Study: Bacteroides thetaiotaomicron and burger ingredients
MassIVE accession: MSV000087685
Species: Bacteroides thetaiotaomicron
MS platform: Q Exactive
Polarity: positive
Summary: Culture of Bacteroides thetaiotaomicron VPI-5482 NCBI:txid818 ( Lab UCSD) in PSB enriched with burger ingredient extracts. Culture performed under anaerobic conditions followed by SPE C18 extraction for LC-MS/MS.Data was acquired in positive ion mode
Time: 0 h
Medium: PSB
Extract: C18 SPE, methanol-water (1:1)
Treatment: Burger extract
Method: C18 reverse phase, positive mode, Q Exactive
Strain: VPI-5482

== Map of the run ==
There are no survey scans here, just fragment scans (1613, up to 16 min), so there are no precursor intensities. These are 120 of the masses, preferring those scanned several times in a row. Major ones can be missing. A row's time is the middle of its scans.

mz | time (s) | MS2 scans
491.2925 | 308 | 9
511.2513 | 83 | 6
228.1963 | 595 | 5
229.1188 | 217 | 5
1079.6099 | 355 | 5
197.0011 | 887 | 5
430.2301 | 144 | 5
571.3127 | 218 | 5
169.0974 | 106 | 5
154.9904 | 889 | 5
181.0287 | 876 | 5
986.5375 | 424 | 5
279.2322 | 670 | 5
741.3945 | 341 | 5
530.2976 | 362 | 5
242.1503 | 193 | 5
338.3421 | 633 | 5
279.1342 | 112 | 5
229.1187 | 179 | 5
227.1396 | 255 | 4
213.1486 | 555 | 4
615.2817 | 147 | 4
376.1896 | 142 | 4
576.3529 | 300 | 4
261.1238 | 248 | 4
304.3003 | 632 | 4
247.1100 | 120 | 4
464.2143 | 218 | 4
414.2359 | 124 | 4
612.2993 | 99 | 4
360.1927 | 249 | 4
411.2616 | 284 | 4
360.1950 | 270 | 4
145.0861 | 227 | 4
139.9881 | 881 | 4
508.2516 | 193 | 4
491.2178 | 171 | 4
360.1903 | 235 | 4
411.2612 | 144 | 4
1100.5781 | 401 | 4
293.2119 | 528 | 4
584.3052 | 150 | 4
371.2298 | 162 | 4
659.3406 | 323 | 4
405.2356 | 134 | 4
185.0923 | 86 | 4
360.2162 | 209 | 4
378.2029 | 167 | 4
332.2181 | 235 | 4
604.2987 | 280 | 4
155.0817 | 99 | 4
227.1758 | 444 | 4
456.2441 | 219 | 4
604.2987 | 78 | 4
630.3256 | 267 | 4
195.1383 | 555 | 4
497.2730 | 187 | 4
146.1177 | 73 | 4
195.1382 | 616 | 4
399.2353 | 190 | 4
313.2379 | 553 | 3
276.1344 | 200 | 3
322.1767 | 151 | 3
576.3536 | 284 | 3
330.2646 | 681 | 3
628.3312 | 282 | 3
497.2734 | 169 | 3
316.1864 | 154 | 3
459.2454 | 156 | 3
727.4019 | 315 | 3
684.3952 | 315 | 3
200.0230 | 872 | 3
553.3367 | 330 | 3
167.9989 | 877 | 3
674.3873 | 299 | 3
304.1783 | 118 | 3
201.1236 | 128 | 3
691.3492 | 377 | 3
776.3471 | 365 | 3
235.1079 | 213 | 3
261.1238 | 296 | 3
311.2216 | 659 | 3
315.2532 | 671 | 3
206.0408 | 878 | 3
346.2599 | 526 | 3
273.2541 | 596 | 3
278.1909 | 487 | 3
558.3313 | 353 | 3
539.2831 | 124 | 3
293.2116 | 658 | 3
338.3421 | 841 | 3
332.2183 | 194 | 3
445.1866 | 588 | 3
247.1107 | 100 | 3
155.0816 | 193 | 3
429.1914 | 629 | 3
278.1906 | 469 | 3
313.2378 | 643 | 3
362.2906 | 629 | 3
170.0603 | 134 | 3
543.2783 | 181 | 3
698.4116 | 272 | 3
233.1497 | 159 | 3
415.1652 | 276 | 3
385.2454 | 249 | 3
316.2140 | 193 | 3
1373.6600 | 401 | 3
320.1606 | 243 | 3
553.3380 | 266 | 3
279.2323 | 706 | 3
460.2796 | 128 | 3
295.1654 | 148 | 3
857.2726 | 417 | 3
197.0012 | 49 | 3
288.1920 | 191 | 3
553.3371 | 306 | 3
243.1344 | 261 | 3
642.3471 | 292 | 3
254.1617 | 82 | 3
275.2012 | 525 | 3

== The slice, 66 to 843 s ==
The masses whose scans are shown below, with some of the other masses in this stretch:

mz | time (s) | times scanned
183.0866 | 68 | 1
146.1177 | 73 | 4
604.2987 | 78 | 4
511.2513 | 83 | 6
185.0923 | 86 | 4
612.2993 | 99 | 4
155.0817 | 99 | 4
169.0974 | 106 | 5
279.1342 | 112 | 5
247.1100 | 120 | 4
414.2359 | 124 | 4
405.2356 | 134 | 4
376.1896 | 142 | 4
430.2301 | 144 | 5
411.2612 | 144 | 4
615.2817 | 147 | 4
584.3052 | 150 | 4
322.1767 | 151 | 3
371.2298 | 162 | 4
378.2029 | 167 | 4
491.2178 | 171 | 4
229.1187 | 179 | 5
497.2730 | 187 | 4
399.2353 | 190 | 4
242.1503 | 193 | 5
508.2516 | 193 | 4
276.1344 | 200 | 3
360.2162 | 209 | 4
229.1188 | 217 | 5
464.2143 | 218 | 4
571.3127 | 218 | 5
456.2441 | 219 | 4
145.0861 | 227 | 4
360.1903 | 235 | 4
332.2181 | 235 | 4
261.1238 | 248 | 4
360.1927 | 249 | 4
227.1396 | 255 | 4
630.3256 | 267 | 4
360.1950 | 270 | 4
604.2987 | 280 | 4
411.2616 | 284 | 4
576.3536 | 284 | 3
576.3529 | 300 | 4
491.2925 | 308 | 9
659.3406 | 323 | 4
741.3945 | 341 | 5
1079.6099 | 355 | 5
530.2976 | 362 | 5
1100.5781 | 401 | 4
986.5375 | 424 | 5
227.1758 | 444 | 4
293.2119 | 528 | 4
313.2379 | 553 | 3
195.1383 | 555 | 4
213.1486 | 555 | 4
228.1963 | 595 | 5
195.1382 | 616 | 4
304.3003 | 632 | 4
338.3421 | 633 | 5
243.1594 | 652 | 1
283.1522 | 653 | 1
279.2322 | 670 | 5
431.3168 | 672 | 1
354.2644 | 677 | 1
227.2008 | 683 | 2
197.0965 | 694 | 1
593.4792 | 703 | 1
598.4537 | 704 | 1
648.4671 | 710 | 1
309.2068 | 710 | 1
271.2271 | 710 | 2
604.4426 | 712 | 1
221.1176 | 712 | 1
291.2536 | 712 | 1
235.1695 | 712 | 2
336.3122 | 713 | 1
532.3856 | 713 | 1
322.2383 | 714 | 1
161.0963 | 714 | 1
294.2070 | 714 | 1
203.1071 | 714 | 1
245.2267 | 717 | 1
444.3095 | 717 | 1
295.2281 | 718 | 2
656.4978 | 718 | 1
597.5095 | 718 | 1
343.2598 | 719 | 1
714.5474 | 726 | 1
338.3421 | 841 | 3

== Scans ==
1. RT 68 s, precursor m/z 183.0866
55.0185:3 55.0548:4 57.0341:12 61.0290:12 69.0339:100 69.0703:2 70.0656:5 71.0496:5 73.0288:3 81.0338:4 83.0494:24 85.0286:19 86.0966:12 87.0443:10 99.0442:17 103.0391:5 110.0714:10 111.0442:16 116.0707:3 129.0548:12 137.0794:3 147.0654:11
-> Formula C6H14O6, ion [M+H]+. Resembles Mannitol (OCC(O)C(O)C(O)C(O)CO) but not peak for peak; possibly an isomer.
Peak formulas, by exact mass:
m/z 55.0185 C3H3O+
m/z 55.0548 C4H7+
m/z 57.0341 C3H5O+
m/z 61.0290 C2H5O2+
m/z 69.0339 C4H5O+
m/z 71.0496 C4H7O+
m/z 73.0288 C3H5O2+
m/z 81.0338 C5H5O+
m/z 83.0494 C5H7O+
m/z 85.0286 C4H5O2+
m/z 87.0443 C4H7O2+
m/z 99.0442 C5H7O2+
m/z 103.0391 C4H7O3+
m/z 111.0442 C6H7O2+
m/z 129.0548 C6H9O3+ loss of 3 H2O
m/z 147.0654 C6H11O4+ loss of 2 H2O

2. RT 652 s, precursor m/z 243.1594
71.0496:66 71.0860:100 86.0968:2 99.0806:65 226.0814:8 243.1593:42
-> The ion is C13H23O4+. (p = 1.00).
Peak formulas, by exact mass:
m/z 71.0496 C4H7O+
m/z 71.0860 C5H11+
m/z 99.0806 C6H11O+
m/z 243.1593 C13H23O4+ (precursor)
Possible structures for C13H24O5 [M+H-H2O]+ (probability):
(3-butanoyloxy-2-hydroxypropyl) hexanoate, CCCCCC(=O)OCC(O)COC(=O)CCC (13%)
(1-butanoyloxy-3-hydroxypropan-2-yl) hexanoate, CCCCCC(=O)OC(CO)COC(=O)CCC (in silico) (4%)
none of these (83%)

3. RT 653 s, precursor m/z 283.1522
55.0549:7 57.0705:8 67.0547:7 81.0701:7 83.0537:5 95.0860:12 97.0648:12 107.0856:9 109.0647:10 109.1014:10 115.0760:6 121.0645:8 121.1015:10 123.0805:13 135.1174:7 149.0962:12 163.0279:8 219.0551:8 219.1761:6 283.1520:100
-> The ion is C13H24NaO5+. This ion alone may not settle the call. (p = 0.91).
Peak formulas, by exact mass:
m/z 55.0549 C4H7+
m/z 57.0705 C4H9+
m/z 67.0547 C5H7+
m/z 81.0701 C6H9+
m/z 95.0860 C7H11+
m/z 97.0648 C6H9O+
m/z 107.0856 C8H11+
m/z 109.0647 C7H9O+
m/z 109.1014 C8H13+
m/z 115.0760 C6H11O2+
m/z 121.0645 C8H9O+
m/z 121.1015 C9H13+
m/z 123.0805 C8H11O+
m/z 135.1174 C10H15+
m/z 149.0962 C10H13O+
m/z 283.1520 C13H24NaO5+ (precursor)

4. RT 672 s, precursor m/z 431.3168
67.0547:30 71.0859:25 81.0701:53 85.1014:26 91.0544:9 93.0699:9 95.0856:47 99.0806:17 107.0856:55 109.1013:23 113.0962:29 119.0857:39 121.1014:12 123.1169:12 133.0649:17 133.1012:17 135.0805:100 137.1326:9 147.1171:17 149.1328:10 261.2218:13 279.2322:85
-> The ion is C27H43O4+. (p = 0.99).
Peak formulas, by exact mass:
m/z 67.0547 C5H7+
m/z 71.0859 C5H11+
m/z 81.0701 C6H9+
m/z 85.1014 C6H13+
m/z 91.0544 C7H7+
m/z 93.0699 C7H9+
m/z 95.0856 C7H11+
m/z 99.0806 C6H11O+
m/z 107.0856 C8H11+
m/z 109.1013 C8H13+
m/z 113.0962 C7H13O+
m/z 119.0857 C9H11+
m/z 121.1014 C9H13+
m/z 123.1169 C9H15+
m/z 133.0649 C9H9O+
m/z 133.1012 C10H13+
m/z 135.0805 C9H11O+
m/z 137.1326 C10H17+
m/z 147.1171 C11H15+
m/z 149.1328 C11H17+
m/z 261.2218 C18H29O+
m/z 279.2322 C18H31O2+

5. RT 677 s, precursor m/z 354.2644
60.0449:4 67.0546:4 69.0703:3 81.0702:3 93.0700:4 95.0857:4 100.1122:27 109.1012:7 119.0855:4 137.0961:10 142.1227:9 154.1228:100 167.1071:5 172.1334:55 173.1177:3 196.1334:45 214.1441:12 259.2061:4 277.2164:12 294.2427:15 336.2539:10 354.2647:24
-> The ion is C20H36NO4+. (p = 0.98).
Peak formulas, by exact mass:
m/z 60.0449 C2H6NO+
m/z 93.0700 C7H9+
m/z 100.1122 C6H14N+
m/z 109.1012 C8H13+
m/z 137.0961 C9H13O+
m/z 142.1227 C8H16NO+
m/z 154.1228 C9H16NO+
m/z 167.1071 C10H15O2+
m/z 172.1334 C9H18NO2+
m/z 196.1334 C11H18NO2+
m/z 214.1441 C11H20NO3+
m/z 277.2164 C18H29O2+ loss of C2H7NO2
m/z 294.2427 C18H32NO2+ loss of C2H4O2
m/z 336.2539 C20H34NO3+ loss of H2O
m/z 354.2647 C20H36NO4+ (precursor)

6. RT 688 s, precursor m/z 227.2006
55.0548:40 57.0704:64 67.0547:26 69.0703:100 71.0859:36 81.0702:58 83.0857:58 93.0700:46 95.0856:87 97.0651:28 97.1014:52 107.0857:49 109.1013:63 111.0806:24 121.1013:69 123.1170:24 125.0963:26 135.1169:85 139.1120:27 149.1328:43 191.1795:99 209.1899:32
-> C14H26O2, seen as [M+H]+: FA 14:1.
Peak formulas, by exact mass:
m/z 55.0548 C4H7+
m/z 57.0704 C4H9+
m/z 67.0547 C5H7+
m/z 69.0703 C5H9+
m/z 71.0859 C5H11+
m/z 81.0702 C6H9+
m/z 83.0857 C6H11+
m/z 93.0700 C7H9+
m/z 95.0856 C7H11+
m/z 97.0651 C6H9O+
m/z 97.1014 C7H13+
m/z 107.0857 C8H11+
m/z 109.1013 C8H13+
m/z 111.0806 C7H11O+
m/z 121.1013 C9H13+
m/z 123.1170 C9H15+
m/z 125.0963 C8H13O+
m/z 139.1120 C9H15O+ loss of C5H12O
m/z 149.1328 C11H17+
m/z 191.1795 C14H23+ loss of 2 H2O
m/z 209.1899 C14H25O+ loss of H2O

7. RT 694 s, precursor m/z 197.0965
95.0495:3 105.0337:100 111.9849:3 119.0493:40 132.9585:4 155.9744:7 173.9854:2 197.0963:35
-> The ion is C14H13O+. (p = 1.00).
Peak formulas, by exact mass:
m/z 105.0337 C7H5O+ loss of C7H8
m/z 119.0493 C8H7O+ loss of C6H6
m/z 197.0963 C14H13O+ (precursor)

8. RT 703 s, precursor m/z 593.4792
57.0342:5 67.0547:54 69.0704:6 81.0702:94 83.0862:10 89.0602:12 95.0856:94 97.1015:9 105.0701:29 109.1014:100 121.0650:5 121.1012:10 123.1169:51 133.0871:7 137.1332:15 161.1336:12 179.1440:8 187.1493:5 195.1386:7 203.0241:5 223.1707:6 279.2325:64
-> The ion is C36H65O6+. (p = 0.99).
Peak formulas, by exact mass:
m/z 57.0342 C3H5O+
m/z 67.0547 C5H7+
m/z 69.0704 C5H9+
m/z 81.0702 C6H9+
m/z 83.0862 C6H11+
m/z 95.0856 C7H11+
m/z 97.1015 C7H13+
m/z 105.0701 C8H9+
m/z 109.1014 C8H13+
m/z 121.0650 C8H9O+
m/z 121.1012 C9H13+
m/z 123.1169 C9H15+
m/z 137.1332 C10H17+
m/z 161.1336 C12H17+
m/z 179.1440 C12H19O+
m/z 187.1493 C14H19+
m/z 195.1386 C12H19O2+
m/z 279.2325 C18H31O2+

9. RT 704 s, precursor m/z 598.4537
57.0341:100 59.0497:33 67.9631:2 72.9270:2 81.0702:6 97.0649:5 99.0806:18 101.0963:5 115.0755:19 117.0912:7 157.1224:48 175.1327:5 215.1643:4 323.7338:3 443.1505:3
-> C30H64NO10+; most likely C30H60O10 as [M+NH4]+. No structure assigned. (p = 0.95).
Peak formulas, by exact mass:
m/z 57.0341 C3H5O+
m/z 59.0497 C3H7O+
m/z 81.0702 C6H9+
m/z 97.0649 C6H9O+
m/z 99.0806 C6H11O+
m/z 101.0963 C6H13O+
m/z 115.0755 C6H11O2+
m/z 117.0912 C6H13O2+
m/z 157.1224 C9H17O2+
m/z 175.1327 C9H19O3+
Possible structures for C30H60O10 [M+NH4]+ (probability):
C=CCOCC(C)OCC(C)OCC(C)OCC(C)OCC(C)OCC(C)OCC(C)OCC(C)OCC(C)O (in silico) (18%)
C=CCOC(C)COC(C)COC(C)COC(C)COC(C)COC(C)COC(C)COC(C)COC(C)CO (in silico) (5%)
none of these (77%)

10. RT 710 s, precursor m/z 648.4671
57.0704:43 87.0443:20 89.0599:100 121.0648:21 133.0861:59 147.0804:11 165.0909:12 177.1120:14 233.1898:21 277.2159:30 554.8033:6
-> C34H66NO10+; most likely C34H62O10 as [M+NH4]+. No structure assigned. (p = 0.96). Likely class: Benzene and substituted derivatives.
Peak formulas, by exact mass:
m/z 57.0704 C4H9+
m/z 87.0443 C4H7O2+
m/z 121.0648 C8H9O+
m/z 147.0804 C10H11O+
m/z 165.0909 C10H13O2+
m/z 233.1898 C16H25O+
m/z 277.2159 C18H29O2+
Possible structures for C34H62O10 [M+NH4]+ (probability):
CCOCCOCCOCCOCCOCCOCCOCCOCCOCCOc1ccc(C(C)(C)CC(C)(C)C)cc1 (in silico) (19%)
none of these (81%)

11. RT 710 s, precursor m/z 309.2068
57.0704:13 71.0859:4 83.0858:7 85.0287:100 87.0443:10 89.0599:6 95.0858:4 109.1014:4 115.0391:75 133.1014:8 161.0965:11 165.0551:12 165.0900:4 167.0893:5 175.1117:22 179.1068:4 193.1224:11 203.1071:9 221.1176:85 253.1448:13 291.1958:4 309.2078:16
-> The ion is C18H29O4+. (p = 0.97).
Peak formulas, by exact mass:
m/z 57.0704 C4H9+
m/z 83.0858 C6H11+
m/z 85.0287 C4H5O2+
m/z 87.0443 C4H7O2+
m/z 115.0391 C5H7O3+
m/z 133.1014 C10H13+
m/z 161.0965 C11H13O+
m/z 165.0551 C9H9O3+
m/z 175.1117 C12H15O+
m/z 193.1224 C12H17O2+
m/z 221.1176 C13H17O3+ loss of C5H12O
m/z 253.1448 C14H21O4+ loss of C4H8
m/z 309.2078 C18H29O4+ (precursor)

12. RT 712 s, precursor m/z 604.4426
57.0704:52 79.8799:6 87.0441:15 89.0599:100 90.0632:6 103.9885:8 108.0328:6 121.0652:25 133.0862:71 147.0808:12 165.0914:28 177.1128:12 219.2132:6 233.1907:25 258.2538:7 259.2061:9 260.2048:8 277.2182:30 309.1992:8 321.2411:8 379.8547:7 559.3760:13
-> C32H62NO9+; most likely C32H58O9 as [M+NH4]+. No structure assigned. (p = 0.95).
Peak formulas, by exact mass:
m/z 57.0704 C4H9+
m/z 87.0441 C4H7O2+
m/z 121.0652 C8H9O+
m/z 147.0808 C10H11O+
m/z 165.0914 C10H13O2+
m/z 233.1907 C16H25O+
m/z 259.2061 C18H27O+
Possible structures for C32H58O9 [M+NH4]+ (probability):
CCOCCOCCOCCOCCOCCOCCOCCOCCOc1ccc(C(C)(C)CC(C)(C)C)cc1 (in silico) (18%)
none of these (82%)

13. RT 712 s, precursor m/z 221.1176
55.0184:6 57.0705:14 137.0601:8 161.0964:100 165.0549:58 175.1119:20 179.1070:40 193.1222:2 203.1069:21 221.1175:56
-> The ion is C13H17O3+. (p = 1.00).
Peak formulas, by exact mass:
m/z 55.0184 C3H3O+
m/z 57.0705 C4H9+
m/z 137.0601 C8H9O2+ loss of C5H8O
m/z 161.0964 C11H13O+ loss of C2H4O2
m/z 165.0549 C9H9O3+ loss of C4H8
m/z 175.1119 C12H15O+ loss of CH2O2
m/z 179.1070 C11H15O2+ loss of C2H2O
m/z 203.1069 C13H15O2+ loss of H2O
m/z 221.1175 C13H17O3+ (precursor)

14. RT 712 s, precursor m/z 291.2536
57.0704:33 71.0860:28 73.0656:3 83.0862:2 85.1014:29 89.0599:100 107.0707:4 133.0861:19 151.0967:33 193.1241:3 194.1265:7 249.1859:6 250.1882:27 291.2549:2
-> Likely 2-[2-(2-decoxyethoxy)ethoxy]ethanol, CCCCCCCCCCOCCOCCOCCO or a close isomer (C16H34O4, [M+H]+). (p = 0.71).
Peak formulas, by exact mass:
m/z 57.0704 C4H9+
m/z 71.0860 C5H11+
m/z 85.1014 C6H13+
m/z 151.0967 C6H15O4+
m/z 291.2549 C16H35O4+ (precursor)

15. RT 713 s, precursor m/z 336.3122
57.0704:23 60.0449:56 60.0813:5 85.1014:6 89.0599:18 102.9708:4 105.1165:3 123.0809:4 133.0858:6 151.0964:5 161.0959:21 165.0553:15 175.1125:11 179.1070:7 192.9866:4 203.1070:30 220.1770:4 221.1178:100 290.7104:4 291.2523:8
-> Ion formula probably C18H42NO4+. A better scan would help confirm this.

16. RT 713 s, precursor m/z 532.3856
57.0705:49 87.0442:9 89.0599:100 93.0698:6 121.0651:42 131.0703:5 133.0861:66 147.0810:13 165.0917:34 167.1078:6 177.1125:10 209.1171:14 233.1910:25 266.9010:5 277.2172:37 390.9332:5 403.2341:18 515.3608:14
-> The ion is C28H54NO8+. (p = 1.00). Likely class: Benzene and substituted derivatives.
Peak formulas, by exact mass:
m/z 57.0705 C4H9+
m/z 87.0442 C4H7O2+
m/z 93.0698 C7H9+
m/z 121.0651 C8H9O+
m/z 131.0703 C6H11O3+
m/z 147.0810 C10H11O+
m/z 165.0917 C10H13O2+
m/z 167.1078 C10H15O2+
m/z 209.1171 C12H17O3+
m/z 233.1910 C16H25O+
m/z 277.2172 C18H29O2+
m/z 403.2341 C20H35O8+

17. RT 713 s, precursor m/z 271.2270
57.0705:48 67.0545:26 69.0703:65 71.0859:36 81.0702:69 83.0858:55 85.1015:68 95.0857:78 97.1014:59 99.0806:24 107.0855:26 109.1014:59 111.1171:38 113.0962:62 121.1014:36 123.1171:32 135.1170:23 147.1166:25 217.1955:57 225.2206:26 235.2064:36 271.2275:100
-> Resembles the [M+H-H2O]+ spectrum of 8-hydroxy-8-(3-octyloxiran-2-yl)octanoic acid (CCCCCCCCC1OC1C(O)CCCCCCC(=O)O, m/z 297.2424); the precursor differs by -C2H2. Ion formula C16H31O3+. The formula is firmer than the structure.
Peak formulas, by exact mass:
m/z 57.0705 C4H9+
m/z 67.0545 C5H7+
m/z 69.0703 C5H9+
m/z 71.0859 C5H11+
m/z 81.0702 C6H9+
m/z 83.0858 C6H11+
m/z 85.1015 C6H13+
m/z 95.0857 C7H11+
m/z 97.1014 C7H13+
m/z 99.0806 C6H11O+
m/z 107.0855 C8H11+
m/z 109.1014 C8H13+
m/z 111.1171 C8H15+
m/z 121.1014 C9H13+
m/z 123.1171 C9H15+
m/z 135.1170 C10H15+
m/z 147.1166 C11H15+
m/z 217.1955 C16H25+ loss of 3 H2O
m/z 235.2064 C16H27O+ loss of 2 H2O
m/z 271.2275 C16H31O3+ (precursor)

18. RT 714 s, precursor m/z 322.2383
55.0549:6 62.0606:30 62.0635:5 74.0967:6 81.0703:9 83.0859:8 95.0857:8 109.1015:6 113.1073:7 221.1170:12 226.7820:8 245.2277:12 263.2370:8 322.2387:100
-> Ion formula probably C19H32NO3+. (p = 0.90).
Peak formulas, by exact mass:
m/z 55.0549 C4H7+
m/z 62.0606 C2H8NO+
m/z 74.0967 C4H12N+
m/z 81.0703 C6H9+
m/z 83.0859 C6H11+
m/z 95.0857 C7H11+
m/z 109.1015 C8H13+
m/z 221.1170 C13H17O3+
m/z 245.2277 C18H29+ loss of CH3NO3
m/z 263.2370 C18H31O+ loss of CHNO2
m/z 322.2387 C19H32NO3+ (precursor)

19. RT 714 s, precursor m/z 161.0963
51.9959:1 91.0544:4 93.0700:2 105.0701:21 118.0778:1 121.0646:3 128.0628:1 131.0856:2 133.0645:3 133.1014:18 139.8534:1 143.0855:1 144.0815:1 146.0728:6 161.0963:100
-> The ion is C11H13O+. (p = 1.00).
Peak formulas, by exact mass:
m/z 91.0544 C7H7+ loss of C4H6O
m/z 93.0700 C7H9+ loss of C4H4O
m/z 105.0701 C8H9+ loss of C3H4O
m/z 121.0646 C8H9O+ loss of C3H4
m/z 131.0856 C10H11+ loss of CH2O
m/z 133.0645 C9H9O+ loss of C2H4
m/z 133.1014 C10H13+ loss of CO
m/z 143.0855 C11H11+ loss of H2O
m/z 146.0728 C10H10O+•
m/z 161.0963 C11H13O+ (precursor)

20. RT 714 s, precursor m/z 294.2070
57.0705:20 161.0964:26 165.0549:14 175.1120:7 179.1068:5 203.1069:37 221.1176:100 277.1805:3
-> The ion is C17H28NO3+. (p = 1.00). Likely class: Benzene and substituted derivatives.
Peak formulas, by exact mass:
m/z 57.0705 C4H9+
m/z 161.0964 C11H13O+
m/z 165.0549 C9H9O3+
m/z 175.1120 C12H15O+
m/z 179.1068 C11H15O2+
m/z 221.1176 C13H17O3+ loss of C4H11N

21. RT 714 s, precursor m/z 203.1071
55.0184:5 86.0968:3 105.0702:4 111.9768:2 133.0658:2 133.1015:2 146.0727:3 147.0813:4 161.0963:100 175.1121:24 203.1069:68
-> The ion is C13H15O2+. (p = 1.00).
Peak formulas, by exact mass:
m/z 55.0184 C3H3O+
m/z 105.0702 C8H9+ loss of C5H6O2
m/z 161.0963 C11H13O+ loss of C2H2O
m/z 175.1121 C12H15O+ loss of CO
m/z 203.1069 C13H15O2+ (precursor)

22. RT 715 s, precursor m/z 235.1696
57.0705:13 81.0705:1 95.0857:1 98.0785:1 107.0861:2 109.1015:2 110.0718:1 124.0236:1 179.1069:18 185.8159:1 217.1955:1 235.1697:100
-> [M+H]+ of C15H22O2; a weak lead is 3,5-Ditert-butyl-4-hydroxybenzaldehyde, CC(C)(C)c1cc(C=O)cc(C(C)(C)C)c1O or something close to it. (p = 0.57).
Peak formulas, by exact mass:
m/z 57.0705 C4H9+
m/z 81.0705 C6H9+
m/z 95.0857 C7H11+
m/z 107.0861 C8H11+
m/z 109.1015 C8H13+
m/z 179.1069 C11H15O2+ loss of C4H8
m/z 235.1697 C15H23O2+ (precursor)
Possible structures for C15H22O2 [M+H]+ (probability):
3,5-Ditert-butyl-4-hydroxybenzaldehyde, CC(C)(C)c1cc(C=O)cc(C(C)(C)C)c1O (43%)
3,5-Di-tert-butylsalicylaldehyde, CC(C)(C)c1cc(C=O)c(O)c(C(C)(C)C)c1 (6%)
none of these (51%)

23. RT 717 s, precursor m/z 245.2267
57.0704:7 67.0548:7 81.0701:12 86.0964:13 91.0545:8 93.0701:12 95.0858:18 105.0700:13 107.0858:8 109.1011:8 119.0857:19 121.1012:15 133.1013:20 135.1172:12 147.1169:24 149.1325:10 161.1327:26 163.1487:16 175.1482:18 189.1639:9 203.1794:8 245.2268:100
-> Precursor loses C3H6 to 203.1794, C4H8 to 189.1639. Low-mass fragments fit 163.1487 C12H19+, 161.1327 C12H17+, 149.1325 C11H17+, 147.1169 C11H15+, 135.1172 C10H15+, 133.1013 C10H13+, 121.1012 C9H13+, 119.0857 C9H11+, 109.1011 C8H13+, 107.0858 C8H11+, 105.0700 C8H9+, 95.0858 C7H11+, 93.0701 C7H9+, 91.0545 C7H7+, 81.0701 C6H9+, 67.0548 C5H7+, 57.0704 C4H9+. Often a marker: 91.0545 (benzyl or tropylium); isomers are possible. No formula scored well. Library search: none.

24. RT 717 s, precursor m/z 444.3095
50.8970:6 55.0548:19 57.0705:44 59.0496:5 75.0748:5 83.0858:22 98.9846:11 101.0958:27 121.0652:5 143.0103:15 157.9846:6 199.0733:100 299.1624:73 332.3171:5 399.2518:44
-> C20H47NO7P+; most likely C20H43O7P as [M+NH4]+. No structure assigned. (p = 0.88).
Peak formulas, by exact mass:
m/z 55.0548 C4H7+
m/z 57.0705 C4H9+
m/z 59.0496 C3H7O+
m/z 83.0858 C6H11+
m/z 98.9846 H4O4P+
m/z 101.0958 C6H13O+
m/z 121.0652 C8H9O+
m/z 143.0103 C2H8O5P+
m/z 157.9846 CH5NO6P+
m/z 199.0733 C6H16O5P+
m/z 299.1624 C12H28O6P+
m/z 332.3171 C19H42NO3+
m/z 399.2518 C18H40O7P+ loss of C2H7N

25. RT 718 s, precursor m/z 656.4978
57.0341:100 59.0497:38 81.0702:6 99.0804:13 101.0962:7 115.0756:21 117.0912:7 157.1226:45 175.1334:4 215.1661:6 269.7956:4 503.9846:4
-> C33H70NO11+; most likely C33H66O11 as [M+NH4]+. No structure assigned. (p = 0.96).
Peak formulas, by exact mass:
m/z 57.0341 C3H5O+
m/z 59.0497 C3H7O+
m/z 81.0702 C6H9+
m/z 99.0804 C6H11O+
m/z 101.0962 C6H13O+
m/z 115.0756 C6H11O2+
m/z 117.0912 C6H13O2+
m/z 157.1226 C9H17O2+
m/z 175.1334 C9H19O3+
Possible structures for C33H66O11 [M+NH4]+ (probability):
C=CCOCC(C)OCC(C)OCC(C)OCC(C)OCC(C)OCC(C)OCC(C)OCC(C)OCC(C)OCC(C)O (in silico) (10%)
C=CCOC(C)COC(C)COC(C)COC(C)COC(C)COC(C)COC(C)COC(C)COC(C)COC(C)CO (in silico) (8%)
CCC(C)(C)C(=O)OCC(C)OCC(C)OCC(C)OCC(C)OCC(C)OCC(C)OCC(C)OCC(C)OCC(C)O (3%)
C=CCOCCCOCCCOCCCOCCCOCCCOCCCOCCCOCCCOCCCOCC(C)O (3%)
none of these (76%)

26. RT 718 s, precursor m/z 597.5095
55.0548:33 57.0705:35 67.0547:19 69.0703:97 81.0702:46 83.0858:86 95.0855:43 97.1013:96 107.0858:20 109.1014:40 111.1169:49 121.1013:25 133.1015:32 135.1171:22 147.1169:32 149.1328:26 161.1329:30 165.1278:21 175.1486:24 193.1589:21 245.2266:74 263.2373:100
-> The ion is C36H69O6+. (p = 0.92).
Peak formulas, by exact mass:
m/z 55.0548 C4H7+
m/z 57.0705 C4H9+
m/z 67.0547 C5H7+
m/z 69.0703 C5H9+
m/z 81.0702 C6H9+
m/z 83.0858 C6H11+
m/z 95.0855 C7H11+
m/z 97.1013 C7H13+
m/z 107.0858 C8H11+
m/z 109.1014 C8H13+
m/z 111.1169 C8H15+
m/z 121.1013 C9H13+
m/z 133.1015 C10H13+
m/z 135.1171 C10H15+
m/z 147.1169 C11H15+
m/z 149.1328 C11H17+
m/z 161.1329 C12H17+
m/z 165.1278 C11H17O+
m/z 175.1486 C13H19+
m/z 193.1589 C13H21O+
m/z 245.2266 C18H29+
m/z 263.2373 C18H31O+

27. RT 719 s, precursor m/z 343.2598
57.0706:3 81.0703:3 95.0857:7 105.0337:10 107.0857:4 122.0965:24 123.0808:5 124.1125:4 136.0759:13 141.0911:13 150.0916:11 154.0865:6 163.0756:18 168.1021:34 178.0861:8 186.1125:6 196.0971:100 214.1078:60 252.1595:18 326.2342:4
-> C18H35N2O4+; most likely C18H31NO4 as [M+NH4]+. No structure assigned. (p = 0.98).
Peak formulas, by exact mass:
m/z 95.0857 C7H11+
m/z 105.0337 C7H5O+
m/z 122.0965 C8H12N+
m/z 123.0808 C8H11O+
m/z 136.0759 C8H10NO+
m/z 141.0911 C8H13O2+
m/z 150.0916 C9H12NO+
m/z 154.0865 C8H12NO2+
m/z 163.0756 C10H11O2+
m/z 168.1021 C9H14NO2+
m/z 178.0861 C10H12NO2+
m/z 186.1125 C9H16NO3+
m/z 214.1078 C10H16NO4+
m/z 326.2342 C18H32NO4+ loss of NH3

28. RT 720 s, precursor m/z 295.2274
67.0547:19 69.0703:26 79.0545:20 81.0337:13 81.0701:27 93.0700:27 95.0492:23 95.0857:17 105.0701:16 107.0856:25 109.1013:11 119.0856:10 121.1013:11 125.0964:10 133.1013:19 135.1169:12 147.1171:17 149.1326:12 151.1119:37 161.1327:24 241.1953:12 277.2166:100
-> C18H31O3+; most likely C18H30O3 as [M+H]+. No structure assigned. (p = 0.99).
Peak formulas, by exact mass:
m/z 67.0547 C5H7+
m/z 69.0703 C5H9+
m/z 79.0545 C6H7+
m/z 81.0337 C5H5O+
m/z 81.0701 C6H9+
m/z 93.0700 C7H9+
m/z 95.0492 C6H7O+
m/z 95.0857 C7H11+
m/z 105.0701 C8H9+
m/z 107.0856 C8H11+
m/z 109.1013 C8H13+
m/z 119.0856 C9H11+
m/z 121.1013 C9H13+
m/z 125.0964 C8H13O+
m/z 133.1013 C10H13+
m/z 135.1169 C10H15+
m/z 147.1171 C11H15+
m/z 149.1326 C11H17+
m/z 151.1119 C10H15O+
m/z 161.1327 C12H17+
m/z 241.1953 C18H25+ loss of 3 H2O
m/z 277.2166 C18H29O2+ loss of H2O

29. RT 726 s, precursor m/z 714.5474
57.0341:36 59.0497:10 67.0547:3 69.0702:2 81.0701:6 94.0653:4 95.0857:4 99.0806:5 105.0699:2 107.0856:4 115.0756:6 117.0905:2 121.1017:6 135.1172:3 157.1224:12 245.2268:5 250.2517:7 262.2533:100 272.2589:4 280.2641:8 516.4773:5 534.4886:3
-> Low-mass fragments fit 157.1224 C9H17O2+, 121.1017 C9H13+, 115.0756 C6H11O2+, 81.0701 C6H9+, 59.0497 C3H7O+, 57.0341 C3H5O+. Formula candidates: C47H72NO4+ 0.50. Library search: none.

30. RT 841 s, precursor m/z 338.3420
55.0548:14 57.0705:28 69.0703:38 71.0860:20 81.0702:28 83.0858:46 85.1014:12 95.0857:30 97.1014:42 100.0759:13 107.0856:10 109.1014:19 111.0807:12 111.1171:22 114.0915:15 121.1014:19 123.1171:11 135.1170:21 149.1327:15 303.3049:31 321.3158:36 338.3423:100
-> The ion is C22H44NO+. (p = 1.00).
Peak formulas, by exact mass:
m/z 55.0548 C4H7+
m/z 57.0705 C4H9+
m/z 69.0703 C5H9+
m/z 71.0860 C5H11+
m/z 81.0702 C6H9+
m/z 83.0858 C6H11+
m/z 85.1014 C6H13+
m/z 95.0857 C7H11+
m/z 97.1014 C7H13+
m/z 100.0759 C5H10NO+
m/z 107.0856 C8H11+
m/z 109.1014 C8H13+
m/z 111.0807 C7H11O+
m/z 111.1171 C8H15+
m/z 114.0915 C6H12NO+
m/z 121.1014 C9H13+
m/z 123.1171 C9H15+
m/z 135.1170 C10H15+
m/z 149.1327 C11H17+
m/z 303.3049 C22H39+ loss of H2O + NH3
m/z 321.3158 C22H41O+ loss of NH3
m/z 338.3423 C22H44NO+ (precursor)

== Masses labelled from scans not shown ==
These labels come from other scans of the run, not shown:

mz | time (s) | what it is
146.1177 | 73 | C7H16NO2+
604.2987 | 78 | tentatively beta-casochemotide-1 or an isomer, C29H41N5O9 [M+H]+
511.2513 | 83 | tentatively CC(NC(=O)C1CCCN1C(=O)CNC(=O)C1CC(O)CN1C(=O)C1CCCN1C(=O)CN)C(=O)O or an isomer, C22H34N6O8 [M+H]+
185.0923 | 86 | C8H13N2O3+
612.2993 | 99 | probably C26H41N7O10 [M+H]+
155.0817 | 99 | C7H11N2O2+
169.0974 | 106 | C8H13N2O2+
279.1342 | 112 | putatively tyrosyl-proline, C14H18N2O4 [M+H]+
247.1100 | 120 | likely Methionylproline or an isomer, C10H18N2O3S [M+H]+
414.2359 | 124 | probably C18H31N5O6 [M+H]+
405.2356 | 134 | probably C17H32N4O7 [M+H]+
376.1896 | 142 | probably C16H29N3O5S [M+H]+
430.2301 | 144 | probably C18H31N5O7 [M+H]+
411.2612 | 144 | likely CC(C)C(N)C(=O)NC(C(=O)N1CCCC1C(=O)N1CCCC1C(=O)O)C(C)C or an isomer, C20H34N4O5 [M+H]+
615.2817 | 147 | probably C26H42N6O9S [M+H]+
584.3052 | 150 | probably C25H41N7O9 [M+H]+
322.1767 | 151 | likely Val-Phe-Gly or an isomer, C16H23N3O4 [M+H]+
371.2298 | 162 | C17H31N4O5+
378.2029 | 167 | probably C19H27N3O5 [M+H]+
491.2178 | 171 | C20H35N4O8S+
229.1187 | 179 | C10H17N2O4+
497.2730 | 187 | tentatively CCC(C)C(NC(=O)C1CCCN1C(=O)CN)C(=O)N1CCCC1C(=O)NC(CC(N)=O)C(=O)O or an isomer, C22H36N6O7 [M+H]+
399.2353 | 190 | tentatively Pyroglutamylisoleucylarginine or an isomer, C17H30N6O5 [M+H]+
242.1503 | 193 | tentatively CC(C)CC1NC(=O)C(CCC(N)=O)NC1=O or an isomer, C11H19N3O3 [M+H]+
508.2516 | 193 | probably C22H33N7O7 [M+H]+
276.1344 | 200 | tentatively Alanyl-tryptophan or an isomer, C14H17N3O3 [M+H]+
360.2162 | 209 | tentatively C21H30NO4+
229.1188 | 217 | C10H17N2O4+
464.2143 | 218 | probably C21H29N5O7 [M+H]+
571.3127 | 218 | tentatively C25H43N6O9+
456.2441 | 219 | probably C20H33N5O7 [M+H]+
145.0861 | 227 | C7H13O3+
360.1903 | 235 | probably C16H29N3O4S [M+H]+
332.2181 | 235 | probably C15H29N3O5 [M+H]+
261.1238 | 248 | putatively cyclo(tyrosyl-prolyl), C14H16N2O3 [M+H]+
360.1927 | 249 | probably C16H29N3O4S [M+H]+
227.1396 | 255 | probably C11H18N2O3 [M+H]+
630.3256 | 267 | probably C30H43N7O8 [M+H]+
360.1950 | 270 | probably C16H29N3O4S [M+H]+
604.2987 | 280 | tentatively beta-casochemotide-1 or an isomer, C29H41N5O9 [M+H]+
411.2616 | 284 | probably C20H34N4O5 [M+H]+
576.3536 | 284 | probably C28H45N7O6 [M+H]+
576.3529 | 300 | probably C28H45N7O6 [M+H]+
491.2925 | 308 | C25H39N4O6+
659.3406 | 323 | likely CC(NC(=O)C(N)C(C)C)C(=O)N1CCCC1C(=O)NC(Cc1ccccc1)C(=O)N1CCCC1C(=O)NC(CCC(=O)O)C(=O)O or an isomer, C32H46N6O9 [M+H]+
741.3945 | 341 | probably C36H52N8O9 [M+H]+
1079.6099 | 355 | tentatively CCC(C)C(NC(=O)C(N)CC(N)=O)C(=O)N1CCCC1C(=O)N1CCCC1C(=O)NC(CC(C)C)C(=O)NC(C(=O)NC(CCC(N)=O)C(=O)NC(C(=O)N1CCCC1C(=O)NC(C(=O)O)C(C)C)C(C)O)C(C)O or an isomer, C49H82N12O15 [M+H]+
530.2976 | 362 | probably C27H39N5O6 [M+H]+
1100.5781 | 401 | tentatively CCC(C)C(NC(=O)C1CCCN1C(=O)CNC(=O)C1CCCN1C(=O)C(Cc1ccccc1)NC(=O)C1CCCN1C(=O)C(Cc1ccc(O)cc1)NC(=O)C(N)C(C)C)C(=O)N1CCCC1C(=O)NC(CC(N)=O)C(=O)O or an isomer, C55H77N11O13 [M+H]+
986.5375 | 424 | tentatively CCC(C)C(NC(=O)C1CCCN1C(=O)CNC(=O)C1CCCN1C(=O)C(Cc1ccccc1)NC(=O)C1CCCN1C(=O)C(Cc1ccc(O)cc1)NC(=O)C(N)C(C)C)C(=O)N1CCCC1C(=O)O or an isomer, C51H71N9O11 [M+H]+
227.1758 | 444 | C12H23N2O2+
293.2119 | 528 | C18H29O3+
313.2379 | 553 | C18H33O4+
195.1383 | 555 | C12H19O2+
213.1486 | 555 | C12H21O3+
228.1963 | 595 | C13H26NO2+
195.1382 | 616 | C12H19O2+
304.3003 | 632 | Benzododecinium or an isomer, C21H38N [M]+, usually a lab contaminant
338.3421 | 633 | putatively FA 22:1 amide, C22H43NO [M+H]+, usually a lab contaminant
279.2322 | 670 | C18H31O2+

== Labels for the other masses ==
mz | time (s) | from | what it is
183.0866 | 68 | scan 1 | tentatively Mannitol or an isomer, C6H14O6 [M+H]+
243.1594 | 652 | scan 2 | C13H23O4+
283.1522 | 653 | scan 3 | probably C13H24NaO5+
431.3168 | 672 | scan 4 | C27H43O4+
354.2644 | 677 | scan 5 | C20H36NO4+
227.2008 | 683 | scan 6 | putatively FA 14:1, C14H26O2 [M+H]+
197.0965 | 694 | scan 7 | C14H13O+
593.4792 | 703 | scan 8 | C36H65O6+
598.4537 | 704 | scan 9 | probably C30H60O10 [M+NH4]+
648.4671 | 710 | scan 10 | probably C34H62O10 [M+NH4]+
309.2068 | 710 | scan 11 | C18H29O4+
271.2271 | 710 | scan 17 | C16H31O3+
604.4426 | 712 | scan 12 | probably C32H58O9 [M+NH4]+
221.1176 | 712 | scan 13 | C13H17O3+
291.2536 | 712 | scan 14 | likely 2-[2-(2-decoxyethoxy)ethoxy]ethanol or an isomer, C16H34O4 [M+H]+, usually a lab contaminant
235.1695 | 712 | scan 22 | tentatively 3,5-Ditert-butyl-4-hydroxybenzaldehyde or an isomer, C15H22O2 [M+H]+, usually a lab contaminant
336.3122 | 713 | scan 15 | tentatively C18H42NO4+, in a PEG-type series, so probably a contaminant
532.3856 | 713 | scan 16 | C28H54NO8+, in a PEG-type series, so probably a contaminant
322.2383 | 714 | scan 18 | tentatively C19H32NO3+
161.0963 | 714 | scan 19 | C11H13O+
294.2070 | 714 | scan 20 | C17H28NO3+
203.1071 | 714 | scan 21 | C13H15O2+
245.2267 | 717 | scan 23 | unlabelled
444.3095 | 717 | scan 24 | probably C20H43O7P [M+NH4]+
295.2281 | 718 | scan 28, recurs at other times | probably C18H30O3 [M+H]+ (perhaps background, or a peak's tail)
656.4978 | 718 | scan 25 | probably C33H66O11 [M+NH4]+
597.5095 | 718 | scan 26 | C36H69O6+
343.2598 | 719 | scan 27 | probably C18H31NO4 [M+NH4]+
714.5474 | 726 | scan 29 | unlabelled
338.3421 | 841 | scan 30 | C22H44NO+